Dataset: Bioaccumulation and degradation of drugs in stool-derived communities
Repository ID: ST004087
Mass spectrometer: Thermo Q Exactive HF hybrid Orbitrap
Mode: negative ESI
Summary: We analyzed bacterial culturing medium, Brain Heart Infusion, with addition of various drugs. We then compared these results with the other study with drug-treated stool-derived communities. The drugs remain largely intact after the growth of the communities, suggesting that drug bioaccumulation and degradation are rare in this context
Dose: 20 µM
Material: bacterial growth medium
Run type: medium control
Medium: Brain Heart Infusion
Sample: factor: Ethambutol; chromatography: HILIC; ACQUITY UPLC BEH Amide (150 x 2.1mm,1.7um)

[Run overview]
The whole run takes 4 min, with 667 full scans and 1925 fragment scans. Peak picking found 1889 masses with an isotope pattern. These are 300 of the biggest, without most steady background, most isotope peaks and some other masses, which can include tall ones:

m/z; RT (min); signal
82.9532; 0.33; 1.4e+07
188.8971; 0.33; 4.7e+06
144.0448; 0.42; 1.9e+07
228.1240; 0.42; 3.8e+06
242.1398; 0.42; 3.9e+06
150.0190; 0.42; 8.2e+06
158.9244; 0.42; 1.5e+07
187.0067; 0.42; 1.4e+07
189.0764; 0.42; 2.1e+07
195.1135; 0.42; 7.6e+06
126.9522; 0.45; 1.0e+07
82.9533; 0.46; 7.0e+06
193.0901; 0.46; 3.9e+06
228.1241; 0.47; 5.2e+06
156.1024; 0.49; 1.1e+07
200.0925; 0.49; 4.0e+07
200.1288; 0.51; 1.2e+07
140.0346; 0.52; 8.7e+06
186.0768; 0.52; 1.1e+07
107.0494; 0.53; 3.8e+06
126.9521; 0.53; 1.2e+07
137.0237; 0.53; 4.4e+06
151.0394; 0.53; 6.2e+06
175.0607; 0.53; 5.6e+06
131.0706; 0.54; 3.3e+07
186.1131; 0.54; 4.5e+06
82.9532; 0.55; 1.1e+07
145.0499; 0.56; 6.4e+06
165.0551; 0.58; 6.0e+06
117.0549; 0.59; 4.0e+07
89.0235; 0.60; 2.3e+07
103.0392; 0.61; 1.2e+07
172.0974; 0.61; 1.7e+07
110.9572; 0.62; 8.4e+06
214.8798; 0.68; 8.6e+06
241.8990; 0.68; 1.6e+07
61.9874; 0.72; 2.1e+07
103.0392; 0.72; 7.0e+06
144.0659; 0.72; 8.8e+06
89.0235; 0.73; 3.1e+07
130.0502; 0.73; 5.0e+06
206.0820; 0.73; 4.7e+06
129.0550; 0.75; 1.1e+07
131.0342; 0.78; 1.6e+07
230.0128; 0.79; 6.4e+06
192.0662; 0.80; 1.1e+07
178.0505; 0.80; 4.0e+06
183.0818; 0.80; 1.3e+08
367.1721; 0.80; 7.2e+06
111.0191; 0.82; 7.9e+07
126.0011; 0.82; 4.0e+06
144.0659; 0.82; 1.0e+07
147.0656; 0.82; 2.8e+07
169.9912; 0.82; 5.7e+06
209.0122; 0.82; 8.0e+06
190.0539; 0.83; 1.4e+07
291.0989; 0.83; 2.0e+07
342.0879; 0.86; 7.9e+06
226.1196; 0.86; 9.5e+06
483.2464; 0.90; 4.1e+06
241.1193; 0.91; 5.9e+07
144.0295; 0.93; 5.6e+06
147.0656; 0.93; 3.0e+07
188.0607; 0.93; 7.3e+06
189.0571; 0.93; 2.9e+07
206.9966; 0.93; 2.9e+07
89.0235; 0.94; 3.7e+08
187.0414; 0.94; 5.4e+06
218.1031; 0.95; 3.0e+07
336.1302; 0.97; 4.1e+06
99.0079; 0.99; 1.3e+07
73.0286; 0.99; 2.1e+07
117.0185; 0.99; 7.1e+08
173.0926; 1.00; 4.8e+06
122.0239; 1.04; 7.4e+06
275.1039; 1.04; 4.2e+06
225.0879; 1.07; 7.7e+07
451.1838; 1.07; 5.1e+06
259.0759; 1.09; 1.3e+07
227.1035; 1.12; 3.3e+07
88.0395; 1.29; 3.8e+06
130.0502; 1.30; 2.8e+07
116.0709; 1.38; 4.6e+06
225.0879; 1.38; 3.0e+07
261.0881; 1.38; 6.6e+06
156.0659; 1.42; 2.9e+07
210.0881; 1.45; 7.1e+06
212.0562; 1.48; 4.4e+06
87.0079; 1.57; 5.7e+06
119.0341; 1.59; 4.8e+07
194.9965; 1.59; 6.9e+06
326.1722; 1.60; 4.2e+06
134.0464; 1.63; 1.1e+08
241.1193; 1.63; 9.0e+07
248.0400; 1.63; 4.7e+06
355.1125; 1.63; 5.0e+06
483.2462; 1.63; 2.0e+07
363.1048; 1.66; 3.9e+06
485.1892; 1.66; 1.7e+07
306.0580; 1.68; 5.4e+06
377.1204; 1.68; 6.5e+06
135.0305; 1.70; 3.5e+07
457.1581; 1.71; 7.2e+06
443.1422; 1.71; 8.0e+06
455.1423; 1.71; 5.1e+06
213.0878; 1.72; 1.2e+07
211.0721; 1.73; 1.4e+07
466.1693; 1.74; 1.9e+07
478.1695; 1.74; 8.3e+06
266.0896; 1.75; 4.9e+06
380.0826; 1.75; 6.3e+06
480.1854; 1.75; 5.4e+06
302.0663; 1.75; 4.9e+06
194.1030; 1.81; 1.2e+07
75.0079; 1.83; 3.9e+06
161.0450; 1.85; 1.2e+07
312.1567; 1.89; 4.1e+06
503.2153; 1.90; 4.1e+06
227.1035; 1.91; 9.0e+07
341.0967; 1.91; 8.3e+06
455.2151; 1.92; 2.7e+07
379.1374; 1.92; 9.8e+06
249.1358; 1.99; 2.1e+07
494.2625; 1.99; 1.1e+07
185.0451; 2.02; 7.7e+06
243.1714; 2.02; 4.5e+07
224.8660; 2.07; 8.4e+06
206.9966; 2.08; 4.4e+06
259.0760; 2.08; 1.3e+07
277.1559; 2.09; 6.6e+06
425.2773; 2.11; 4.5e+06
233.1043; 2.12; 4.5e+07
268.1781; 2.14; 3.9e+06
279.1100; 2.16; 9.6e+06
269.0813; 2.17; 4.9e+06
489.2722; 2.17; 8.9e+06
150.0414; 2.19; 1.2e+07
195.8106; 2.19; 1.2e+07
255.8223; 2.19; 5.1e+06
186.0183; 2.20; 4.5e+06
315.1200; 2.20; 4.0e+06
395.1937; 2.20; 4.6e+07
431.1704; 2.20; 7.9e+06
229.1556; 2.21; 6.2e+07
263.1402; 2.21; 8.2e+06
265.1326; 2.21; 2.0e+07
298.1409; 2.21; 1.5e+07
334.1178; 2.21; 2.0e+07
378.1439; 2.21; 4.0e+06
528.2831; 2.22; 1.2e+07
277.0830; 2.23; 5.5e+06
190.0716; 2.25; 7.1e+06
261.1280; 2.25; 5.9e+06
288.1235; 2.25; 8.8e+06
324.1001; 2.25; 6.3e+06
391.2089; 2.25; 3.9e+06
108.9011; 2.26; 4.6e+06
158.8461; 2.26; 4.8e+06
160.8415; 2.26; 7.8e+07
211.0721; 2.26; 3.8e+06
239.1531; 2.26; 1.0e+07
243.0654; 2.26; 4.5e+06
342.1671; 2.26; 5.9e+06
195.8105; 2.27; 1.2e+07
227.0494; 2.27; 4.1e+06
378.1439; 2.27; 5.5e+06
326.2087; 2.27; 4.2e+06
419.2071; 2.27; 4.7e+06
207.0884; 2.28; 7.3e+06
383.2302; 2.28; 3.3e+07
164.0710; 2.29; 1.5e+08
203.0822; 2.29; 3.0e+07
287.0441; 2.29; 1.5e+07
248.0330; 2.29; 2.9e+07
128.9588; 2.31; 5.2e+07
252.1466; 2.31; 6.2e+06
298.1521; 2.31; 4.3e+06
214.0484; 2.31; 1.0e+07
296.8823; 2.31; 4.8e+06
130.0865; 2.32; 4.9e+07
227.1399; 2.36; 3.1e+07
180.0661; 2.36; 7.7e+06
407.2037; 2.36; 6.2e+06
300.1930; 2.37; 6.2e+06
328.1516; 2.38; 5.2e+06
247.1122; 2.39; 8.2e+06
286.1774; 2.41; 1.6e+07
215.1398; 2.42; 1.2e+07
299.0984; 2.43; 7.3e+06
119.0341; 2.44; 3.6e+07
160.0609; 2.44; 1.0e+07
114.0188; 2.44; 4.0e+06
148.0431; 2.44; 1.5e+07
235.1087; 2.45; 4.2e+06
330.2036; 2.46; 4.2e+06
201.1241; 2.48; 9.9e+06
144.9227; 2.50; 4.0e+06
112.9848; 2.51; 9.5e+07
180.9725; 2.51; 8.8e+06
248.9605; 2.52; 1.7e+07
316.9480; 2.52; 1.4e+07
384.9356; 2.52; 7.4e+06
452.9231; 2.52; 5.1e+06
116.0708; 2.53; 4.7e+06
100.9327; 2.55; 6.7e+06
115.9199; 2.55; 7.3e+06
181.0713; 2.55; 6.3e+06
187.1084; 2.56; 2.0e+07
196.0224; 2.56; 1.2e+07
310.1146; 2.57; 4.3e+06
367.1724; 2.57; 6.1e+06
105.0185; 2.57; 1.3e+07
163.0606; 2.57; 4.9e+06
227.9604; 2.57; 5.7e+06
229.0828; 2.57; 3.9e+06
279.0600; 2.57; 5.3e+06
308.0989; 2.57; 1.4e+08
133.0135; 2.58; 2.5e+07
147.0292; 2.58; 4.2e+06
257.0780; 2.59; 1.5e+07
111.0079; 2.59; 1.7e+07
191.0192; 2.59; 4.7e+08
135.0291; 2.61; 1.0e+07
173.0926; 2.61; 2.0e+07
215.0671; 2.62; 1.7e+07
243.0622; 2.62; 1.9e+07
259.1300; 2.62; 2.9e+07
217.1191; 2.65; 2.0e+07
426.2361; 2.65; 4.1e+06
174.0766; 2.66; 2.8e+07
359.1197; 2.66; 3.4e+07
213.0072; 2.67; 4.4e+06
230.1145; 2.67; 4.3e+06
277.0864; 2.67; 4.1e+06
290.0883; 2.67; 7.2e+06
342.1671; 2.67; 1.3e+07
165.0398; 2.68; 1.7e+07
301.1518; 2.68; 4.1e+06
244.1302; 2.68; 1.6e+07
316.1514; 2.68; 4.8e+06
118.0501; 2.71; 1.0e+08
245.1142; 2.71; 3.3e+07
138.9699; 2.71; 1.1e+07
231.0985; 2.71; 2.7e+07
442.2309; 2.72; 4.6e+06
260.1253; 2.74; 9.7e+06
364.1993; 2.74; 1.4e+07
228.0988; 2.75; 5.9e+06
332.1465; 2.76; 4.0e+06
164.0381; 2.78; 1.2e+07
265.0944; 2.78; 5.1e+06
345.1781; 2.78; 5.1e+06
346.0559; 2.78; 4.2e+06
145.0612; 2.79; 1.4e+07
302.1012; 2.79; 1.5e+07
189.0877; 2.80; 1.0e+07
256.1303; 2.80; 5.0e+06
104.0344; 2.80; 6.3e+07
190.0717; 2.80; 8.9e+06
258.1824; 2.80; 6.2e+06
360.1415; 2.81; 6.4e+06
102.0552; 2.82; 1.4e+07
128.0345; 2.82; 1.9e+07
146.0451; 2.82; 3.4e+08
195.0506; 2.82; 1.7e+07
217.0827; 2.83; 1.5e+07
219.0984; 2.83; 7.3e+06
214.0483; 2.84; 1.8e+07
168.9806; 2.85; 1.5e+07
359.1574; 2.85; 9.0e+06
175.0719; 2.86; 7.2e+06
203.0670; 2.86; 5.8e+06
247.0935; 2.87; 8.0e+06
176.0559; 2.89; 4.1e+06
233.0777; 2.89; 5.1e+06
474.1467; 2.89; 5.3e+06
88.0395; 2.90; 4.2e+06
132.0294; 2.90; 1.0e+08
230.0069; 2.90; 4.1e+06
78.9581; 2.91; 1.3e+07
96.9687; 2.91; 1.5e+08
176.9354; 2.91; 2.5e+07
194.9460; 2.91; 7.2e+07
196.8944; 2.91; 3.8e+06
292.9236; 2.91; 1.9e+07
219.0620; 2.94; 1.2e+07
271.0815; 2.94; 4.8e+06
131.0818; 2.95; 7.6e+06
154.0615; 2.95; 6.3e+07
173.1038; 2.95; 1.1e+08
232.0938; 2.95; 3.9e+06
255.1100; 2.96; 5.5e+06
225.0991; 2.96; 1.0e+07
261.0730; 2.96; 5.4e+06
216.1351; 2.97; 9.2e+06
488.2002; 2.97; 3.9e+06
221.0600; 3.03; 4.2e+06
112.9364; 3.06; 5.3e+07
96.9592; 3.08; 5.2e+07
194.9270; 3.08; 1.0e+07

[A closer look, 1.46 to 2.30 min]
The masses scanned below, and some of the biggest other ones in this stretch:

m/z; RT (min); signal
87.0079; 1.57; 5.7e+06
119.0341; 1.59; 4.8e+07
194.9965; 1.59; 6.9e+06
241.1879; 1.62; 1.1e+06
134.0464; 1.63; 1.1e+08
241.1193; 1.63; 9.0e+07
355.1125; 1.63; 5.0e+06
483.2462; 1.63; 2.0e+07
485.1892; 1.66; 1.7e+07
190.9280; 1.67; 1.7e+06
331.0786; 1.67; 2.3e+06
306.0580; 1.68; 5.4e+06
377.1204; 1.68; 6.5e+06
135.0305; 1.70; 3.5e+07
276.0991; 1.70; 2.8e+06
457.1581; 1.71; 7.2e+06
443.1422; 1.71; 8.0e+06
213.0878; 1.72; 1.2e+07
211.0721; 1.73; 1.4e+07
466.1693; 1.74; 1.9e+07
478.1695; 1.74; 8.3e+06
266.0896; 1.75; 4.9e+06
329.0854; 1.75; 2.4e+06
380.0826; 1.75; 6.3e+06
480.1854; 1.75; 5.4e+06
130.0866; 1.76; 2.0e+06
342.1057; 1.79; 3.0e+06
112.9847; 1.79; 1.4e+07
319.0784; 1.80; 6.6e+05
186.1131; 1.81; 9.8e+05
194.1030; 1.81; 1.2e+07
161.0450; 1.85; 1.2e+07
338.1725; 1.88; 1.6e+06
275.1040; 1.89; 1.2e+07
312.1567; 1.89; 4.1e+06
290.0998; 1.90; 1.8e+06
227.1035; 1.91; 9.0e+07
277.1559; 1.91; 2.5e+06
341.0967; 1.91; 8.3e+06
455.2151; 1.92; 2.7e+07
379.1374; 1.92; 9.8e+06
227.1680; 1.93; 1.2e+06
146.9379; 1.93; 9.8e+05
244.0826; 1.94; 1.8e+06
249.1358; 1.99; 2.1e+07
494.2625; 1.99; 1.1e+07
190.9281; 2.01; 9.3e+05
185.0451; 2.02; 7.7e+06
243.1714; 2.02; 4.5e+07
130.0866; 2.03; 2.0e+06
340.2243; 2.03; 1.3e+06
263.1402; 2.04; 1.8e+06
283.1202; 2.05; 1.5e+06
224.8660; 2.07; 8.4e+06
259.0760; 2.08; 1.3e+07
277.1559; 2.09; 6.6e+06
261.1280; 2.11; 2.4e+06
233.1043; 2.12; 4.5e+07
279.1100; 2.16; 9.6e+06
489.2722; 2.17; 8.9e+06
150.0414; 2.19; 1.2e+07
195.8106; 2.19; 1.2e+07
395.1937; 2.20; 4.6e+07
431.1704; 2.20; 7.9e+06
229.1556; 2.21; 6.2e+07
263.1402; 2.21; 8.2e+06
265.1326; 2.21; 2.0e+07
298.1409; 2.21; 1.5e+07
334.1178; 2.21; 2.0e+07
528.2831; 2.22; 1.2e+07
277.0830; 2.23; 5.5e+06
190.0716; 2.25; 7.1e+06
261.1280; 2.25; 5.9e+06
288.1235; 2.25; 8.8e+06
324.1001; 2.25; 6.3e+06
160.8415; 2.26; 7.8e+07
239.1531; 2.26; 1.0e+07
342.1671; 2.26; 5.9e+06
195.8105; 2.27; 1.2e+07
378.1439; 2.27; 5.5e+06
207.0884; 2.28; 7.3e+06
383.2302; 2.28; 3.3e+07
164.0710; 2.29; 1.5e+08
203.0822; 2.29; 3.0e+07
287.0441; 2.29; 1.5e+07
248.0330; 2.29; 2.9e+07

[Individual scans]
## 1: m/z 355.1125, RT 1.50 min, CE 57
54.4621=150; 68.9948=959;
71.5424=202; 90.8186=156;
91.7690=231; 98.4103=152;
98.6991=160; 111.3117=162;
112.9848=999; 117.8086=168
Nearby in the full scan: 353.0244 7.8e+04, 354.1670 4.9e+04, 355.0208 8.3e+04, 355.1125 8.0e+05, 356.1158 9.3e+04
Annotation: Ion C13H18F3N2O6-, likely [M+CF3COO]- of C11H18N2O4; structure open. Class: Carboxylic acids and derivatives. Another ion of the same compound would help confirm this.

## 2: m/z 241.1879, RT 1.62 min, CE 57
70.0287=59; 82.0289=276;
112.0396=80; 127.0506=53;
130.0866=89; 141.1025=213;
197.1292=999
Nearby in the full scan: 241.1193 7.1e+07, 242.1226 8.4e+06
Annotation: No confident formula. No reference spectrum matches. The spectrum may be mixed.

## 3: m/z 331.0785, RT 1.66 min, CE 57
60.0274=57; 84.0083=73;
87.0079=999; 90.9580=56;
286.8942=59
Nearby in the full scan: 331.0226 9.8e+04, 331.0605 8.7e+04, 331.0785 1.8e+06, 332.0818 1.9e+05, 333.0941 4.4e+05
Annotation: Fragments with one fitting formula: 87.0079 C3H3O3-, 84.0083 C3H2NO2-. No confident formula. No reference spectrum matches.

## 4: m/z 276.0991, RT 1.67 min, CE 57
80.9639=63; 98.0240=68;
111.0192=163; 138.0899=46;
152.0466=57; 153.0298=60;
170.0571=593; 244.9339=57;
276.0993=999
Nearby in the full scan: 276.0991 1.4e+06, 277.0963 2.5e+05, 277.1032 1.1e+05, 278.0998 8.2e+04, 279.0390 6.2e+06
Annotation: Ion C13H14N3O4-, likely [M-H]- of C13H15N3O4; structure open. Class: Carboxylic acids and derivatives.
Chance of each structure for C13H15N3O4 [M-H]-:
- NC(=O)CC1NC(=O)C(Cc2ccc(O)cc2)NC1=O (in silico): 18%
- O=C1CNC(=O)C(Cc2ccc(O)cc2)NC(=O)CN1 (in silico): 3%
- other: 79%

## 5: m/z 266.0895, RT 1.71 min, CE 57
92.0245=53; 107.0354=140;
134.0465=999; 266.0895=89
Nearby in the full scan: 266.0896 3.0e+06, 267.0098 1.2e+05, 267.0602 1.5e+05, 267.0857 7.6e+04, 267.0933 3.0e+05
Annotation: Losses from the precursor: C5H8O4 to 134.0465. [M-H]- of C10H13N5O4, probably Adenosine, Nc1ncnc2c1ncn2C1OC(CO)C(O)C1O.
Chance of each structure for C10H13N5O4 [M-H]-:
- Adenosine, Nc1ncnc2c1ncn2C1OC(CO)C(O)C1O: 78%
- other: 22%

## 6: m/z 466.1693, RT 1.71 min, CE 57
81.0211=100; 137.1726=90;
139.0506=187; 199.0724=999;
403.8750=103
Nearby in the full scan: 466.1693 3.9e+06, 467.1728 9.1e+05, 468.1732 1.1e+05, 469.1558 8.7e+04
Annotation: Formula candidates: C15H33NO13P-, score 0.08. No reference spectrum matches.

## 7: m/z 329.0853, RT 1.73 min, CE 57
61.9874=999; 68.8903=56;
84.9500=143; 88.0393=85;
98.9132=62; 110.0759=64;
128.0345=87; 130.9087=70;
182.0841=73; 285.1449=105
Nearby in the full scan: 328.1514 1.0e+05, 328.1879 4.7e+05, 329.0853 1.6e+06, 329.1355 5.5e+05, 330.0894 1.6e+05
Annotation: Comes out with scan 5, and the two masses fit one molecule, C10H13N5O4, as [M-H]- there and [M+NO3]- here. Going by this scan only: Fragments with one fitting formula: 128.0345 C5H6NO3-, 88.0393 C3H6NO2-. Formula candidates: C13H12F3N4O3-, score 0.10. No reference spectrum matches.

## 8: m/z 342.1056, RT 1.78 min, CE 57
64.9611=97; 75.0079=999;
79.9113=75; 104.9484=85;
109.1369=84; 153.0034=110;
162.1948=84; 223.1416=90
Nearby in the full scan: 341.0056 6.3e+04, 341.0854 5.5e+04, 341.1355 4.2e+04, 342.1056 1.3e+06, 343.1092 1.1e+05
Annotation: Fragments with one fitting formula: 75.0079 C2H3O3-. Formula candidates: C11H20NO11-, score 0.14; C10H21N3O8P-, score 0.10. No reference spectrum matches.

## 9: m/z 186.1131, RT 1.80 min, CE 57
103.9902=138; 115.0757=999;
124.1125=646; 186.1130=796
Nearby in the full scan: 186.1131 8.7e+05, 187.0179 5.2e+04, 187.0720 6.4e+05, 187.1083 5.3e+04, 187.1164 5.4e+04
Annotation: Ion C9H16NO3-, likely [M-H]- of C9H17NO3; structure open.

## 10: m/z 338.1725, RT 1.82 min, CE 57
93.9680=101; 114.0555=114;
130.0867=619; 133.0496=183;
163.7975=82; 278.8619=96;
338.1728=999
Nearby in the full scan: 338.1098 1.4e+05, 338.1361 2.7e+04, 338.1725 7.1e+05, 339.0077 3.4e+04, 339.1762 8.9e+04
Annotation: Ion C16H24N3O5-, likely [M-H]- of C16H25N3O5; structure open. A better scan would help confirm this.
Chance of each structure for C16H25N3O5 [M-H]-:
- CCC(C)C(NC(=O)C1CCCN1C(=O)C1CCC(=O)N1)C(=O)O (in silico): 6%
- CC(C)CC(NC(=O)C1CCCN1C(=O)C1CCC(=O)N1)C(=O)O (in silico): 4%
- other: 90%

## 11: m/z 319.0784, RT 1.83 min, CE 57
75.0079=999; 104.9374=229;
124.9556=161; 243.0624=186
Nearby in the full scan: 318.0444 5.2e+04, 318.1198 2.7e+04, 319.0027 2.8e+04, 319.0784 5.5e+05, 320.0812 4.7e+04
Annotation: Tentative composition C11H15N2O9-. A better scan would help confirm this.

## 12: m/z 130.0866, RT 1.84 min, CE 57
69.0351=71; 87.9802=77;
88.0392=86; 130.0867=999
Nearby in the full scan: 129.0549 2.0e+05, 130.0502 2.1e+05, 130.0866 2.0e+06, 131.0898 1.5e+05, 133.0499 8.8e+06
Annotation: Losses from the precursor: C3H6 to 88.0392. Ion C6H12NO2-, likely [M-H]- of C6H13NO2; structure open.

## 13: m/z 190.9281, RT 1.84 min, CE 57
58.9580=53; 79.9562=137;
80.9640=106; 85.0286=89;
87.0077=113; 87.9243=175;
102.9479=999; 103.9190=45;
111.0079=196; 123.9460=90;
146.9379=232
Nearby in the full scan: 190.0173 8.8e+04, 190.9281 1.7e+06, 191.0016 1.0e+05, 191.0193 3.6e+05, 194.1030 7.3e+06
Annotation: Reads as inorganic or metal-containing ion.

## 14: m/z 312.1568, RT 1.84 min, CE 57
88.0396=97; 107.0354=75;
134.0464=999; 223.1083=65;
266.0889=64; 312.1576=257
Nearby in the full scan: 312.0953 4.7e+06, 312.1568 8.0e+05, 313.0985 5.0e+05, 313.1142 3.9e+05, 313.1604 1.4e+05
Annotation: Ion C14H22N3O5-, likely [M-H]- of C14H23N3O5; structure open. A better scan would help confirm this. The spectrum may be mixed.
Chance of each structure for C14H23N3O5 [M-H]-:
- CCC(C)C(NC(=O)C1CCC(=O)N1)C(=O)NC(C)C(=O)O (in silico): 9%
- CC(C)CC(NC(=O)C1CCC(=O)N1)C(=O)NC(C)C(=O)O (in silico): 4%
- other: 87%

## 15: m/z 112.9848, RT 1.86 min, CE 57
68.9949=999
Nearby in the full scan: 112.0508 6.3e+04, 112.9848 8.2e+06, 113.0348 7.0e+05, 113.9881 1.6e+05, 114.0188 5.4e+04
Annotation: Losses from the precursor: CO2 to 68.9949. [M-H]- of C2HF3O2, probably Trifluoroacetic acid, O=C(O)C(F)(F)F. Class: Carboxylic acids and derivatives. A better scan would help confirm this.
Chance of each structure for C2HF3O2 [M-H]-:
- Trifluoroacetic acid, O=C(O)C(F)(F)F: 77%
- other: 23%

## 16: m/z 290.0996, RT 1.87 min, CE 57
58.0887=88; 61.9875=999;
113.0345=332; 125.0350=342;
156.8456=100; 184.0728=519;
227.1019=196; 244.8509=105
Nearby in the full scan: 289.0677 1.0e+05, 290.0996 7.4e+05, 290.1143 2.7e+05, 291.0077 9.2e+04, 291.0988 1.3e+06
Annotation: Formula candidates: C10H16N3O7-, score 0.25. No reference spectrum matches.

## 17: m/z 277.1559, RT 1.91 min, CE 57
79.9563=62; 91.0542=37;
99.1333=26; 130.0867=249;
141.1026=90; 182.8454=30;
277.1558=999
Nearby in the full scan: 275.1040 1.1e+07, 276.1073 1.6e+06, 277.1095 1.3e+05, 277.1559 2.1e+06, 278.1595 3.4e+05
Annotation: Fragment formulas: 141.1026 C7H13N2O-, 130.0867 C6H12NO2-. [M-H]- of C15H22N2O3; a weak lead is H-Phe-Leu-OH, CC(C)CC(NC(=O)C(N)Cc1ccccc1)C(=O)O or something close to it. Class: Carboxylic acids and derivatives.
Chance of each structure for C15H22N2O3 [M-H]-:
- H-Phe-Leu-OH, CC(C)CC(NC(=O)C(N)Cc1ccccc1)C(=O)O: 17%
- Phenylalanylisoleucine, CCC(C)C(NC(=O)C(N)Cc1ccccc1)C(=O)O: 12%
- other: 71%

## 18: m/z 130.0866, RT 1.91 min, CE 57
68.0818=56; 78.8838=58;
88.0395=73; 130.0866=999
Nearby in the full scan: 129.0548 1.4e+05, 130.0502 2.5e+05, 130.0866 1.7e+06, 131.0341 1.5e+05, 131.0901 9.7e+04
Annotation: Losses from the precursor: C3H6 to 88.0395. Tentative composition C6H12NO2-.

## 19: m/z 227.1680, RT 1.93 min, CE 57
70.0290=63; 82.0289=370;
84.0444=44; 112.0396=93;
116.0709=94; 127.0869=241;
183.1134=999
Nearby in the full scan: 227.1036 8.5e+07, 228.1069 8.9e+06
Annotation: No confident formula. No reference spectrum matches. The spectrum may be mixed.

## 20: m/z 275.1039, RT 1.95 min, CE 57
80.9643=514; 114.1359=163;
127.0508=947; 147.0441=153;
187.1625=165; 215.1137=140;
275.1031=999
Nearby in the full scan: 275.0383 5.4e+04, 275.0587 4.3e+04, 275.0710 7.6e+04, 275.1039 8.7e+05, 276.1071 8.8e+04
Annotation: Tentative composition C14H15N2O4-. A better scan would help confirm this.

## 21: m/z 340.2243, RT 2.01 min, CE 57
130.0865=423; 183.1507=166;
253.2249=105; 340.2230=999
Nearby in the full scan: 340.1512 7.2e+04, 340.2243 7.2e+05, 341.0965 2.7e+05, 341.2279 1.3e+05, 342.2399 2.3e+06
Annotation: Fragments: 253.2249 C15H29N2O-, 183.1507 C10H19N2O-, 130.0865 C6H12NO2-. [M-H]- of C17H31N3O4; a weak lead is diprotin A, CCC(C)C(N)C(=O)N1CCCC1C(=O)NC(C(=O)O)C(C)CC or something close to it.
Chance of each structure for C17H31N3O4 [M-H]-:
- diprotin A, CCC(C)C(N)C(=O)N1CCCC1C(=O)NC(C(=O)O)C(C)CC: 40%
- other: 60%

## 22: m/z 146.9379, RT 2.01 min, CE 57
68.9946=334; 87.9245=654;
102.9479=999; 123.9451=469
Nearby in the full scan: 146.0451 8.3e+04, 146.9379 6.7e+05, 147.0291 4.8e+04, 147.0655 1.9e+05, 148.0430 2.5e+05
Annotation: Reads as iron adduct ion (FeC2H3O4-).

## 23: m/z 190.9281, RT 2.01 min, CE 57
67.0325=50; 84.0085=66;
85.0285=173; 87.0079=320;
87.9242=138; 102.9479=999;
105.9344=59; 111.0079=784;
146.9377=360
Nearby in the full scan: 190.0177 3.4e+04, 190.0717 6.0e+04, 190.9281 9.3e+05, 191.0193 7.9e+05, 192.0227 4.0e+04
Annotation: Reads as inorganic or metal-containing ion.

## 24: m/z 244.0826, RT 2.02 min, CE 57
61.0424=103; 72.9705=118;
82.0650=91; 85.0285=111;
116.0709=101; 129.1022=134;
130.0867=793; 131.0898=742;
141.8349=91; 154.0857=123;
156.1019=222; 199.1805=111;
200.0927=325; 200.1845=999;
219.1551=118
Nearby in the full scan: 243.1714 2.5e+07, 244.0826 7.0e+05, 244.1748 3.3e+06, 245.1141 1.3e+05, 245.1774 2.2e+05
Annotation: Losses from the precursor: CO2 to 200.0927. Assigned product ions: 200.0927 C9H14NO4-, 156.1019 C8H14NO2-, 154.0857 C8H12NO2-, 130.0867 C6H12NO2-. Tentative composition C10H14NO6-. The spectrum may be mixed.

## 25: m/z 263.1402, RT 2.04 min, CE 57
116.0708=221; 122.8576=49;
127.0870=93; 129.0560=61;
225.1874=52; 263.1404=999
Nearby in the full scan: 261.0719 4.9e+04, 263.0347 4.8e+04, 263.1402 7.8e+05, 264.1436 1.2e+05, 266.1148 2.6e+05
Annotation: Likely Phenylalanylvaline, CC(C)C(NC(=O)C(N)Cc1ccccc1)C(=O)O or a close isomer (C14H20N2O3, [M-H]-). Class: Carboxylic acids and derivatives. A better scan would help confirm this.

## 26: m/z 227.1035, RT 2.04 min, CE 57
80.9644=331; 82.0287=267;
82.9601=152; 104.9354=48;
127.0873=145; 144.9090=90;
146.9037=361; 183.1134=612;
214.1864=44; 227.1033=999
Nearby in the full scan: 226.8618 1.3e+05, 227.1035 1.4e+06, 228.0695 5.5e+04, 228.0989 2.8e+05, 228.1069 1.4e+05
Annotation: Losses from the precursor: CO2 to 183.1134. [M-H]- of C10H16N2O4; a weak lead is Pyroglutamylvaline, CC(C)C(NC(=O)C1CCC(=O)N1)C(=O)O or something close to it. Class: Carboxylic acids and derivatives.

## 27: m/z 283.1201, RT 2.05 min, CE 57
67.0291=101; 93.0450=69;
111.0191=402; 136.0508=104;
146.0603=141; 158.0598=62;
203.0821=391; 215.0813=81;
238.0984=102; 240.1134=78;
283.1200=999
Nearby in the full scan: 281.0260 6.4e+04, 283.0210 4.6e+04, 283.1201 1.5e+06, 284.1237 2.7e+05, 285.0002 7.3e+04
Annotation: Losses from the precursor: HNCO to 240.1134, CH3NO to 238.0984. Likely CYCLO(-HIS-PHE), O=C1NC(Cc2cnc[nH]2)C(=O)NC1Cc1ccccc1 or a close isomer (C15H16N4O2, [M-H]-). Class: Carboxylic acids and derivatives.

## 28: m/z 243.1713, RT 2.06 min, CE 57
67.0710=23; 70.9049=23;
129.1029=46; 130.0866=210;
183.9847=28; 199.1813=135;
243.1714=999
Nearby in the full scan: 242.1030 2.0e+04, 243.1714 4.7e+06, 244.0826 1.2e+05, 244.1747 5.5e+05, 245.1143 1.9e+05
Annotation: Losses from the precursor: CO2 to 199.1813. Ion C12H23N2O3-, likely [M-H]- of C12H24N2O3; structure open. Class: Carboxylic acids and derivatives.

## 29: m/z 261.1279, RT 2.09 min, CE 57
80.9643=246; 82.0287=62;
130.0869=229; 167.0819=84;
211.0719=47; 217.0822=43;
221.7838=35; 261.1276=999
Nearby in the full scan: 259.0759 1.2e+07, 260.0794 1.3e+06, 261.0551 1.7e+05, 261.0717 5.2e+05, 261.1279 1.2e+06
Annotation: Tentative composition C11H21N2O3S-.
Chance of each structure for C11H22N2O3S [M-H]-:
- methionylisoleucine, CCC(C)C(NC(=O)C(N)CCSC)C(=O)O: 15%
- Met-Leu, CSCCC(N)C(=O)NC(CC(C)C)C(=O)O: 7%
- other: 78%

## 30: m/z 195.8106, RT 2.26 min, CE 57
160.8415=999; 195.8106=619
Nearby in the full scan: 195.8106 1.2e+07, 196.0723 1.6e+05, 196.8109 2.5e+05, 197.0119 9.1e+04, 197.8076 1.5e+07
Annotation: Reads as inorganic or metal-containing ion.

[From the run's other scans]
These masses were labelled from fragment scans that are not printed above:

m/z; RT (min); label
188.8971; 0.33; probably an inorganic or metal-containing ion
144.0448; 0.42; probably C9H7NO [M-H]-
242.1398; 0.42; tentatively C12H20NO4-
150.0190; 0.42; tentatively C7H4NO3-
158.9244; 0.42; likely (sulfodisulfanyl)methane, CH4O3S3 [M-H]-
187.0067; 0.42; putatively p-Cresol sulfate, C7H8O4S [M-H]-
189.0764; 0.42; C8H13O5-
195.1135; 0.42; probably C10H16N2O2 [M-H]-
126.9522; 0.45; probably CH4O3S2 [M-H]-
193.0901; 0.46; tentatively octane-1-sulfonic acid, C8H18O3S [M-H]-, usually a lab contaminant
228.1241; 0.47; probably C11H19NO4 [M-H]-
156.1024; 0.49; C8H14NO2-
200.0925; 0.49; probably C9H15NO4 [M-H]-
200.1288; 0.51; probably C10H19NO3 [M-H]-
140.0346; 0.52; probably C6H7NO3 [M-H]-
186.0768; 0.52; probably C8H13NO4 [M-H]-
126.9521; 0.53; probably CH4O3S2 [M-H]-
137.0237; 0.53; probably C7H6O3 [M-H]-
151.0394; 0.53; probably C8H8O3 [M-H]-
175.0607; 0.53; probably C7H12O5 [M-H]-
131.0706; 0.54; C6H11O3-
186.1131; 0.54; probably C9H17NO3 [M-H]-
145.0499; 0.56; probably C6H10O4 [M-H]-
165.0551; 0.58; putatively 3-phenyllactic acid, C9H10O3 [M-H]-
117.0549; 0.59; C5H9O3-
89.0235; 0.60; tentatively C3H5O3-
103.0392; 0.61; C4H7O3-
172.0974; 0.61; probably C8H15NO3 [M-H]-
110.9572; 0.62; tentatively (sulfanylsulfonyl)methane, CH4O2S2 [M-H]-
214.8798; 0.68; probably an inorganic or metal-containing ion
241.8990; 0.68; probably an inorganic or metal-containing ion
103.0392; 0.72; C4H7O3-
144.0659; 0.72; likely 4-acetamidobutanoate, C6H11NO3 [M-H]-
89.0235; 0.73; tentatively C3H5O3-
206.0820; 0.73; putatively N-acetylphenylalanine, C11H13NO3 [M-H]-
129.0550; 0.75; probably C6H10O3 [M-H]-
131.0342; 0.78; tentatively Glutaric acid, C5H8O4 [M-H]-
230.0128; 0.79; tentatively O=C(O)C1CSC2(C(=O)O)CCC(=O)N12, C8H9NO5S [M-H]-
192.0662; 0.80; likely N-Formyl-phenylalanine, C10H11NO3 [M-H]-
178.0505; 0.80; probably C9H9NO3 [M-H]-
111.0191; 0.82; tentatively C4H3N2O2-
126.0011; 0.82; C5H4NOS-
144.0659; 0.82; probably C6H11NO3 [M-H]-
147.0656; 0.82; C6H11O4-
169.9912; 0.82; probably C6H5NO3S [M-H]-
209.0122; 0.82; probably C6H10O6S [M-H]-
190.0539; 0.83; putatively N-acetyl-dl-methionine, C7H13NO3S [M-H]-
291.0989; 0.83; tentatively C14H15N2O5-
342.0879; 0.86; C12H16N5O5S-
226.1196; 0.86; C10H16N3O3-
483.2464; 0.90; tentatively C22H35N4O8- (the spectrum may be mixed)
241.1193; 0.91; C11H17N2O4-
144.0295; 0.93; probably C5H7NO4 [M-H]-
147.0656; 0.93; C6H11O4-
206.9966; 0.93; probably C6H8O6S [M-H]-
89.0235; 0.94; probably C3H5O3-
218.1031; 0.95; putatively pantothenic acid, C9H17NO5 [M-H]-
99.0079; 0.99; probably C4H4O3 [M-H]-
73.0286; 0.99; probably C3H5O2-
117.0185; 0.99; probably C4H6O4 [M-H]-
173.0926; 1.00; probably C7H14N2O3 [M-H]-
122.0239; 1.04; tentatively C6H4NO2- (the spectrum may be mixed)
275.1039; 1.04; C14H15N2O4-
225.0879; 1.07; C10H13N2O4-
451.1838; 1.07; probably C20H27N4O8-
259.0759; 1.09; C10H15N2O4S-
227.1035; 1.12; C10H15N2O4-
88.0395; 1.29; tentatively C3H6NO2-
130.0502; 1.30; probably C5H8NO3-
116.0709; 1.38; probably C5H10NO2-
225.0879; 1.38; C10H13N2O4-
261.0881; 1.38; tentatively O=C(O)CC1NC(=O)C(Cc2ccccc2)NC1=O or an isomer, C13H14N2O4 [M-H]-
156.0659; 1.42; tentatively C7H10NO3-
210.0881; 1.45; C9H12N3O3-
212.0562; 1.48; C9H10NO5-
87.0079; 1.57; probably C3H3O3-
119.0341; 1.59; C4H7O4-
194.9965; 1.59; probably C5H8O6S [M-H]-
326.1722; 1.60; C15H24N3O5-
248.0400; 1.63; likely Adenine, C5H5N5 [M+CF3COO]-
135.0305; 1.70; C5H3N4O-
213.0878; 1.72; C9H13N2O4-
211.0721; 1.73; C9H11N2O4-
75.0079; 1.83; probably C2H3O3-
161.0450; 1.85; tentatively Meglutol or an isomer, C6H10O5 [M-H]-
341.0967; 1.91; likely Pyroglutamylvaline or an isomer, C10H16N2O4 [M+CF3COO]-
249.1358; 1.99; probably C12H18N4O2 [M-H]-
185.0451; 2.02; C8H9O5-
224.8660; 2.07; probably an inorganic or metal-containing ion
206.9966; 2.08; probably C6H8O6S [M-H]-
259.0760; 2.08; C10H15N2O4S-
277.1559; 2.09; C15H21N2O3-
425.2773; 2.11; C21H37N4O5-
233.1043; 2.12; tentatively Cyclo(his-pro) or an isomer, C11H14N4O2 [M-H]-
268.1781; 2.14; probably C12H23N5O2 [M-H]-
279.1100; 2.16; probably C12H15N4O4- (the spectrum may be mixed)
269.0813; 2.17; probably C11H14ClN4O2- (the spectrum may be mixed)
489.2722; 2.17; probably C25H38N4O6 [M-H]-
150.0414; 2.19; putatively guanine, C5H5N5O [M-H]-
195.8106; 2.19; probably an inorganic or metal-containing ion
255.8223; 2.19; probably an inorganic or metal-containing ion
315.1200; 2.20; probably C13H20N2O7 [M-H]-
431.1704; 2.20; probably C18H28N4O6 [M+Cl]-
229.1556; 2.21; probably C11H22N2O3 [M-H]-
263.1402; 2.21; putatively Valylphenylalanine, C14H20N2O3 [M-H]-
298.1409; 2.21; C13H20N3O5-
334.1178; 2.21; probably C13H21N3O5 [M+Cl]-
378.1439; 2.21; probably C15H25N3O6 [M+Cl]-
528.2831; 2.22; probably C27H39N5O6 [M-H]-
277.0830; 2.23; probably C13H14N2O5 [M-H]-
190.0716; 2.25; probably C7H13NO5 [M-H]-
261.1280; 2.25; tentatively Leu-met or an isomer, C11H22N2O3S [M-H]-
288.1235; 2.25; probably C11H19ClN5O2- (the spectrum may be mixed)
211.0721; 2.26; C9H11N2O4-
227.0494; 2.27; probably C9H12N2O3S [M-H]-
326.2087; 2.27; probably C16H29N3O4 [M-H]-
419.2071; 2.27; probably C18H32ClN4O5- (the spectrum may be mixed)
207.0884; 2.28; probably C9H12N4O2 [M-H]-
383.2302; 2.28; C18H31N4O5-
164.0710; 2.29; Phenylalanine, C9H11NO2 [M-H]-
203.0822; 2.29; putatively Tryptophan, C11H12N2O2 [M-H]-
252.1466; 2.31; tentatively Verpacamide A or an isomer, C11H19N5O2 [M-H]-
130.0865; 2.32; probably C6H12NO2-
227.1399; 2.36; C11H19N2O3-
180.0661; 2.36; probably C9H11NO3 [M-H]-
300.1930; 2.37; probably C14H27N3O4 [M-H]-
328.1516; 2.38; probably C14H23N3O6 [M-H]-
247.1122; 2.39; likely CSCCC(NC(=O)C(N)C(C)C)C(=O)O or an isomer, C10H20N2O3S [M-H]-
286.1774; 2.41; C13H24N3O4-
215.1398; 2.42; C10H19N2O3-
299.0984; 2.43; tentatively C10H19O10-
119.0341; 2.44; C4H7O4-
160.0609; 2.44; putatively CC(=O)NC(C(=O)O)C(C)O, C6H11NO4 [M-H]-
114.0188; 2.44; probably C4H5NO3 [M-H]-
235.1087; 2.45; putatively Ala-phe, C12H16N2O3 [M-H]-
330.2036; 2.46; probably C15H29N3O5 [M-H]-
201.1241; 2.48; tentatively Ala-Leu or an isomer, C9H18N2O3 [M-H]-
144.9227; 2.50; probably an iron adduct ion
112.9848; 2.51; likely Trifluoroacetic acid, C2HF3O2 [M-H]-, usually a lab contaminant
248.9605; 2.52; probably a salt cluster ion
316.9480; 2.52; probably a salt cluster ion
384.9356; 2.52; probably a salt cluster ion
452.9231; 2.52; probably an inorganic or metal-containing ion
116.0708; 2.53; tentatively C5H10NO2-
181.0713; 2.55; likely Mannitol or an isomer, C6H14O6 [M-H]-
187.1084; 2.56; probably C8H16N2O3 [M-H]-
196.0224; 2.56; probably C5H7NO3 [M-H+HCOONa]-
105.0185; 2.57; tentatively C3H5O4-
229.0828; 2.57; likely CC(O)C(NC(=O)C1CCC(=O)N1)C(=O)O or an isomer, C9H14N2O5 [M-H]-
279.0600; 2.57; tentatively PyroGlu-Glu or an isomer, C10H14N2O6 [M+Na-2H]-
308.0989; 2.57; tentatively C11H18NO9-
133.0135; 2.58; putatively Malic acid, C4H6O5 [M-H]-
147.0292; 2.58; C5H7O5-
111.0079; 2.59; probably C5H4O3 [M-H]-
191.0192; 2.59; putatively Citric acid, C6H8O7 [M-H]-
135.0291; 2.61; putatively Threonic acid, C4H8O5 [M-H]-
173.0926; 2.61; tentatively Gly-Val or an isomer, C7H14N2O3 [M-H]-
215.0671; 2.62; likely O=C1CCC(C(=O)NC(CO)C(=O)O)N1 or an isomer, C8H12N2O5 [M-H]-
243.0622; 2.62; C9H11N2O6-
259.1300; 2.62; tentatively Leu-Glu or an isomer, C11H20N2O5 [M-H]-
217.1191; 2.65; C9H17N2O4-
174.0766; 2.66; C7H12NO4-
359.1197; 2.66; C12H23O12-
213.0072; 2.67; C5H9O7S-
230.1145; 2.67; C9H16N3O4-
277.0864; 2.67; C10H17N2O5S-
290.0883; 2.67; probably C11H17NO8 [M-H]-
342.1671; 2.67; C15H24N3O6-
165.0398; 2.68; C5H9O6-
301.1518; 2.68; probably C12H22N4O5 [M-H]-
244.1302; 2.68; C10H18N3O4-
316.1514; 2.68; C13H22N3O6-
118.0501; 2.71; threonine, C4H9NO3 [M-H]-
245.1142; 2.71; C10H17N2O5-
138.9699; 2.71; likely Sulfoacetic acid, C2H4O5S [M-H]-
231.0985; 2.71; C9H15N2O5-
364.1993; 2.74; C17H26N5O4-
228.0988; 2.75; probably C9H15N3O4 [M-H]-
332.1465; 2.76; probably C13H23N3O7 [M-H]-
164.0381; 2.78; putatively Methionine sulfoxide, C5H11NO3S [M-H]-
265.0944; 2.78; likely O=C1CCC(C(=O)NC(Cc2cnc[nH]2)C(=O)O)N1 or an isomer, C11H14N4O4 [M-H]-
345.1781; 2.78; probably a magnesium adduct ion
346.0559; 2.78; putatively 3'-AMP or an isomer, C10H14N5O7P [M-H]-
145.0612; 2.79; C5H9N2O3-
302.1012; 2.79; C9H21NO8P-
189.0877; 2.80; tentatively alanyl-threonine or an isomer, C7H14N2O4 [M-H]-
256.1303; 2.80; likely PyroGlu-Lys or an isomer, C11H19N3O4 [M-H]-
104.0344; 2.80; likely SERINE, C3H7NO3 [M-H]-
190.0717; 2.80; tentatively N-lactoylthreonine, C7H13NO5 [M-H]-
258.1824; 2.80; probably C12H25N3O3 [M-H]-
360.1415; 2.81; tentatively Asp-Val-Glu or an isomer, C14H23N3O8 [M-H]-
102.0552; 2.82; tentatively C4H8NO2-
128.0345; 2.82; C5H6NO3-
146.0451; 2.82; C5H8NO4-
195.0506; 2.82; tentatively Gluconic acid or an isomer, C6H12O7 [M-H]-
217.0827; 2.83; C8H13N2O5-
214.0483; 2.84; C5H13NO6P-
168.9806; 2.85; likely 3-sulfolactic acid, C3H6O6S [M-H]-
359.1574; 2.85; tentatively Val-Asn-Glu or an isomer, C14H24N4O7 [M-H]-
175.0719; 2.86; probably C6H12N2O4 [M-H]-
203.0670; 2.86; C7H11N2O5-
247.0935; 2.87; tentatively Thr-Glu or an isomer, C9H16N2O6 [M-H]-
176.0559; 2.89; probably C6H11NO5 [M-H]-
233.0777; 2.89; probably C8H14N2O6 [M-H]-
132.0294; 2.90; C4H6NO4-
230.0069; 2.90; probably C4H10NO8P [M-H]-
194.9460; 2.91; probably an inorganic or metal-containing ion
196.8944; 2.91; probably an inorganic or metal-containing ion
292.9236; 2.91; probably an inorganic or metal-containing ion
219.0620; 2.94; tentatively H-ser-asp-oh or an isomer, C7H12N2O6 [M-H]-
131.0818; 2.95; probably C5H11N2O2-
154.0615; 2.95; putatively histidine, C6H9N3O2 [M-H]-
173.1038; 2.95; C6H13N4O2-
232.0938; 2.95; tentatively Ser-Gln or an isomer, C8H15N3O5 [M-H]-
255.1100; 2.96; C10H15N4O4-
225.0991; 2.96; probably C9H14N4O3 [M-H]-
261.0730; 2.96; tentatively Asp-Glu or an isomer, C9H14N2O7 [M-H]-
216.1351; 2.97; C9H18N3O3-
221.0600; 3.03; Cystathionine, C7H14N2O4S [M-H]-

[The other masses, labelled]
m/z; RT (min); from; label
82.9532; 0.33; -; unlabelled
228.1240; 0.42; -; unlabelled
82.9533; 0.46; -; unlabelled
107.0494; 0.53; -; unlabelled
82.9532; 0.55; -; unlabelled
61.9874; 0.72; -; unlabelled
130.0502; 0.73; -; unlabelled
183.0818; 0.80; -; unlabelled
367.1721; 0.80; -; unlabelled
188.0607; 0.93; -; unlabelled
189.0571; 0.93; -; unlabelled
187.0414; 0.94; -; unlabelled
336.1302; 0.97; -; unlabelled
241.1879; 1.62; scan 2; unlabelled
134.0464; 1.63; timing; probably [M-H]- of the molecule that gives 248.0400 (likely Adenine)
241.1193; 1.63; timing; probably [M-H]- of the molecule that gives 355.1125 (C11H18N2O4)
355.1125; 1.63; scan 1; probably C11H18N2O4 [M+CF3COO]-
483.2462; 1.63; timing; probably [2M-H]- of the molecule that gives 355.1125 (C11H18N2O4)
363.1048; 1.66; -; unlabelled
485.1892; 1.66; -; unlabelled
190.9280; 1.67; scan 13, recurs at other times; probably an inorganic or metal-containing ion (perhaps background, or a peak's tail)
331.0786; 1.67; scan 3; unlabelled
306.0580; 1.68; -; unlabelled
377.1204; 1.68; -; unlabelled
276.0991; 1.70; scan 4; probably C13H15N3O4 [M-H]-
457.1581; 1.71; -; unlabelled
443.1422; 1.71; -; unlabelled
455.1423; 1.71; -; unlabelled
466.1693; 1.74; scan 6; unlabelled
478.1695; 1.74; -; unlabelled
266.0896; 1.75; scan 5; likely Adenosine, C10H13N5O4 [M-H]-
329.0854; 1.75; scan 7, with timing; probably [M+NO3]- of the molecule that gives 266.0896 (likely Adenosine)
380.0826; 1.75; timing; probably [M+CF3COO]- of the molecule that gives 266.0896 (likely Adenosine)
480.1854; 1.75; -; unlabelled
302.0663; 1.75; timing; probably [M+Cl]- of the molecule that gives 266.0896 (likely Adenosine)
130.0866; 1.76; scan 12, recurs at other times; probably C6H13NO2 [M-H]- (perhaps background, or a peak's tail)
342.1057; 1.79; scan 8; unlabelled
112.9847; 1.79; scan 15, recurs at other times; likely Trifluoroacetic acid, C2HF3O2 [M-H]-, usually a lab contaminant (perhaps background, or a peak's tail)
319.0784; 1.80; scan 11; tentatively C11H15N2O9-
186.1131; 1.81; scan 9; probably C9H17NO3 [M-H]-
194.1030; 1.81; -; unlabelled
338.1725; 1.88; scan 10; probably C16H25N3O5 [M-H]-
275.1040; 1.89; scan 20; tentatively C14H15N2O4-
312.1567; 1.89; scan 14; probably C14H23N3O5 [M-H]- (the spectrum may be mixed)
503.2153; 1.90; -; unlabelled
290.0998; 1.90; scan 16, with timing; probably [M+NO3]- of the molecule that gives 341.0967 (likely Pyroglutamylvaline or an isomer)
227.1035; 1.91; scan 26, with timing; probably [M-H]- of the molecule that gives 341.0967 (likely Pyroglutamylvaline or an isomer)
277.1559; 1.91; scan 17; tentatively H-Phe-Leu-OH or an isomer, C15H22N2O3 [M-H]-
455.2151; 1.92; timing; probably [2M-H]- of the molecule that gives 341.0967 (likely Pyroglutamylvaline or an isomer)
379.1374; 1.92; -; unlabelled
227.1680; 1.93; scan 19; unlabelled
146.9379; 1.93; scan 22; probably an iron adduct ion
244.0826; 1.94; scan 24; tentatively C10H14NO6- (the spectrum may be mixed)
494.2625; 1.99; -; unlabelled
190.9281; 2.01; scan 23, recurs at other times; probably an inorganic or metal-containing ion (perhaps background, or a peak's tail)
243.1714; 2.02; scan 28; probably C12H24N2O3 [M-H]-
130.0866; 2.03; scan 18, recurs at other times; tentatively C6H12NO2- (perhaps background, or a peak's tail)
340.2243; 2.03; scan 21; tentatively diprotin A or an isomer, C17H31N3O4 [M-H]-
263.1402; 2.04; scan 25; likely Phenylalanylvaline or an isomer, C14H20N2O3 [M-H]-
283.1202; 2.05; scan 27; likely CYCLO(-HIS-PHE) or an isomer, C15H16N4O2 [M-H]-
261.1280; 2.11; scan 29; tentatively C11H21N2O3S-
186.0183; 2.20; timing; probably [M+Cl]- of the molecule that gives 150.0414 (putatively guanine)
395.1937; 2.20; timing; probably [M-H]- of the molecule that gives 431.1704 (C18H28N4O6)
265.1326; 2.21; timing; probably [M+Cl]- of the molecule that gives 229.1556 (C11H22N2O3)
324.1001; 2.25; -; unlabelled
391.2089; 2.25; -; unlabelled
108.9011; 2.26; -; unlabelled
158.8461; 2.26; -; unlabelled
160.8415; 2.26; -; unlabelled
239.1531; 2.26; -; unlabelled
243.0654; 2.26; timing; probably [M+Cl]- of the molecule that gives 207.0884 (C9H12N4O2)
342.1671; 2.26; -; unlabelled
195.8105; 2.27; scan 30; probably an inorganic or metal-containing ion
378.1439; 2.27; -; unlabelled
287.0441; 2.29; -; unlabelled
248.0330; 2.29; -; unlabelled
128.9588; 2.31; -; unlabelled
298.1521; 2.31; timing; probably [M+HCOO]- of the molecule that gives 252.1466 (tentatively Verpacamide A or an isomer)
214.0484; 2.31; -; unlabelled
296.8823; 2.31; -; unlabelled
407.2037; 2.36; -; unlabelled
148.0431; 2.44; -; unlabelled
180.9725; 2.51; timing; probably [M-H+HCOONa]- of the molecule that gives 112.9848 (likely Trifluoroacetic acid), usually a lab contaminant
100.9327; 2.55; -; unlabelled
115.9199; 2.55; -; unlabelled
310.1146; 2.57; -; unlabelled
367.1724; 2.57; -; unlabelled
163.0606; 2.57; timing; probably [M-H-H2O]- of the molecule that gives 181.0713 (likely Mannitol or an isomer)
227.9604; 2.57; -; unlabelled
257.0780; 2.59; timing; probably [M-H]- of the molecule that gives 279.0600 (tentatively PyroGlu-Glu or an isomer)
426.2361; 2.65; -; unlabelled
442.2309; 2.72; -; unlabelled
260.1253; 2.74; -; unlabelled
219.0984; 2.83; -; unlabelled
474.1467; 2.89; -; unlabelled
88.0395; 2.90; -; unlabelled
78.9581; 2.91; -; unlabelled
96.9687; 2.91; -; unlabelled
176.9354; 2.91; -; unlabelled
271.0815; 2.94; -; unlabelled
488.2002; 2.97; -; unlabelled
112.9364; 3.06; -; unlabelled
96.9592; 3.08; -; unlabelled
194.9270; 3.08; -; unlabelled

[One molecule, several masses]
- At 1.63 min, 2 masses probably come from one molecule, likely Adenine (C5H5N5): 248.0400 [M+CF3COO]- and 134.0464 [M-H]-.
- At 1.63 min, 3 masses probably come from one molecule, C11H18N2O4: 355.1125 [M+CF3COO]-, 241.1193 [M-H]- and 483.2462 [2M-H]-.
- At 1.75 min, 4 masses probably come from one molecule, likely Adenosine (C10H13N5O4): 266.0896 [M-H]-, 302.0663 [M+Cl]-, 329.0854 [M+NO3]- and 380.0826 [M+CF3COO]-.
- At 1.91 min, 4 masses probably come from one molecule, likely Pyroglutamylvaline or an isomer (C10H16N2O4): 341.0967 [M+CF3COO]-, 227.1035 [M-H]-, 290.0998 [M+NO3]- and 455.2151 [2M-H]-.
- At 2.19 min, 2 masses probably come from one molecule, putatively guanine (C5H5N5O): 150.0414 [M-H]- and 186.0183 [M+Cl]-.
- At 2.20 min, 2 masses probably come from one molecule, C18H28N4O6: 431.1704 [M+Cl]- and 395.1937 [M-H]-.
- At 2.21 min, 2 masses probably come from one molecule, C11H22N2O3: 229.1556 [M-H]- and 265.1326 [M+Cl]-.
- At 2.28 min, 2 masses probably come from one molecule, C9H12N4O2: 207.0884 [M-H]- and 243.0654 [M+Cl]-.
- At 2.31 min, 2 masses probably come from one molecule, tentatively Verpacamide A or an isomer (C11H19N5O2): 252.1466 [M-H]- and 298.1521 [M+HCOO]-.
- At 2.51 min, 2 masses probably come from one molecule, likely Trifluoroacetic acid (C2HF3O2), usually a lab contaminant: 112.9848 [M-H]- and 180.9725 [M-H+HCOONa]-.
- At 2.55 min, 2 masses probably come from one molecule, likely Mannitol or an isomer (C6H14O6): 181.0713 [M-H]- and 163.0606 [M-H-H2O]-.
- At 2.57 min, 2 masses probably come from one molecule, tentatively PyroGlu-Glu or an isomer (C10H14N2O6): 279.0600 [M+Na-2H]- and 257.0780 [M-H]-.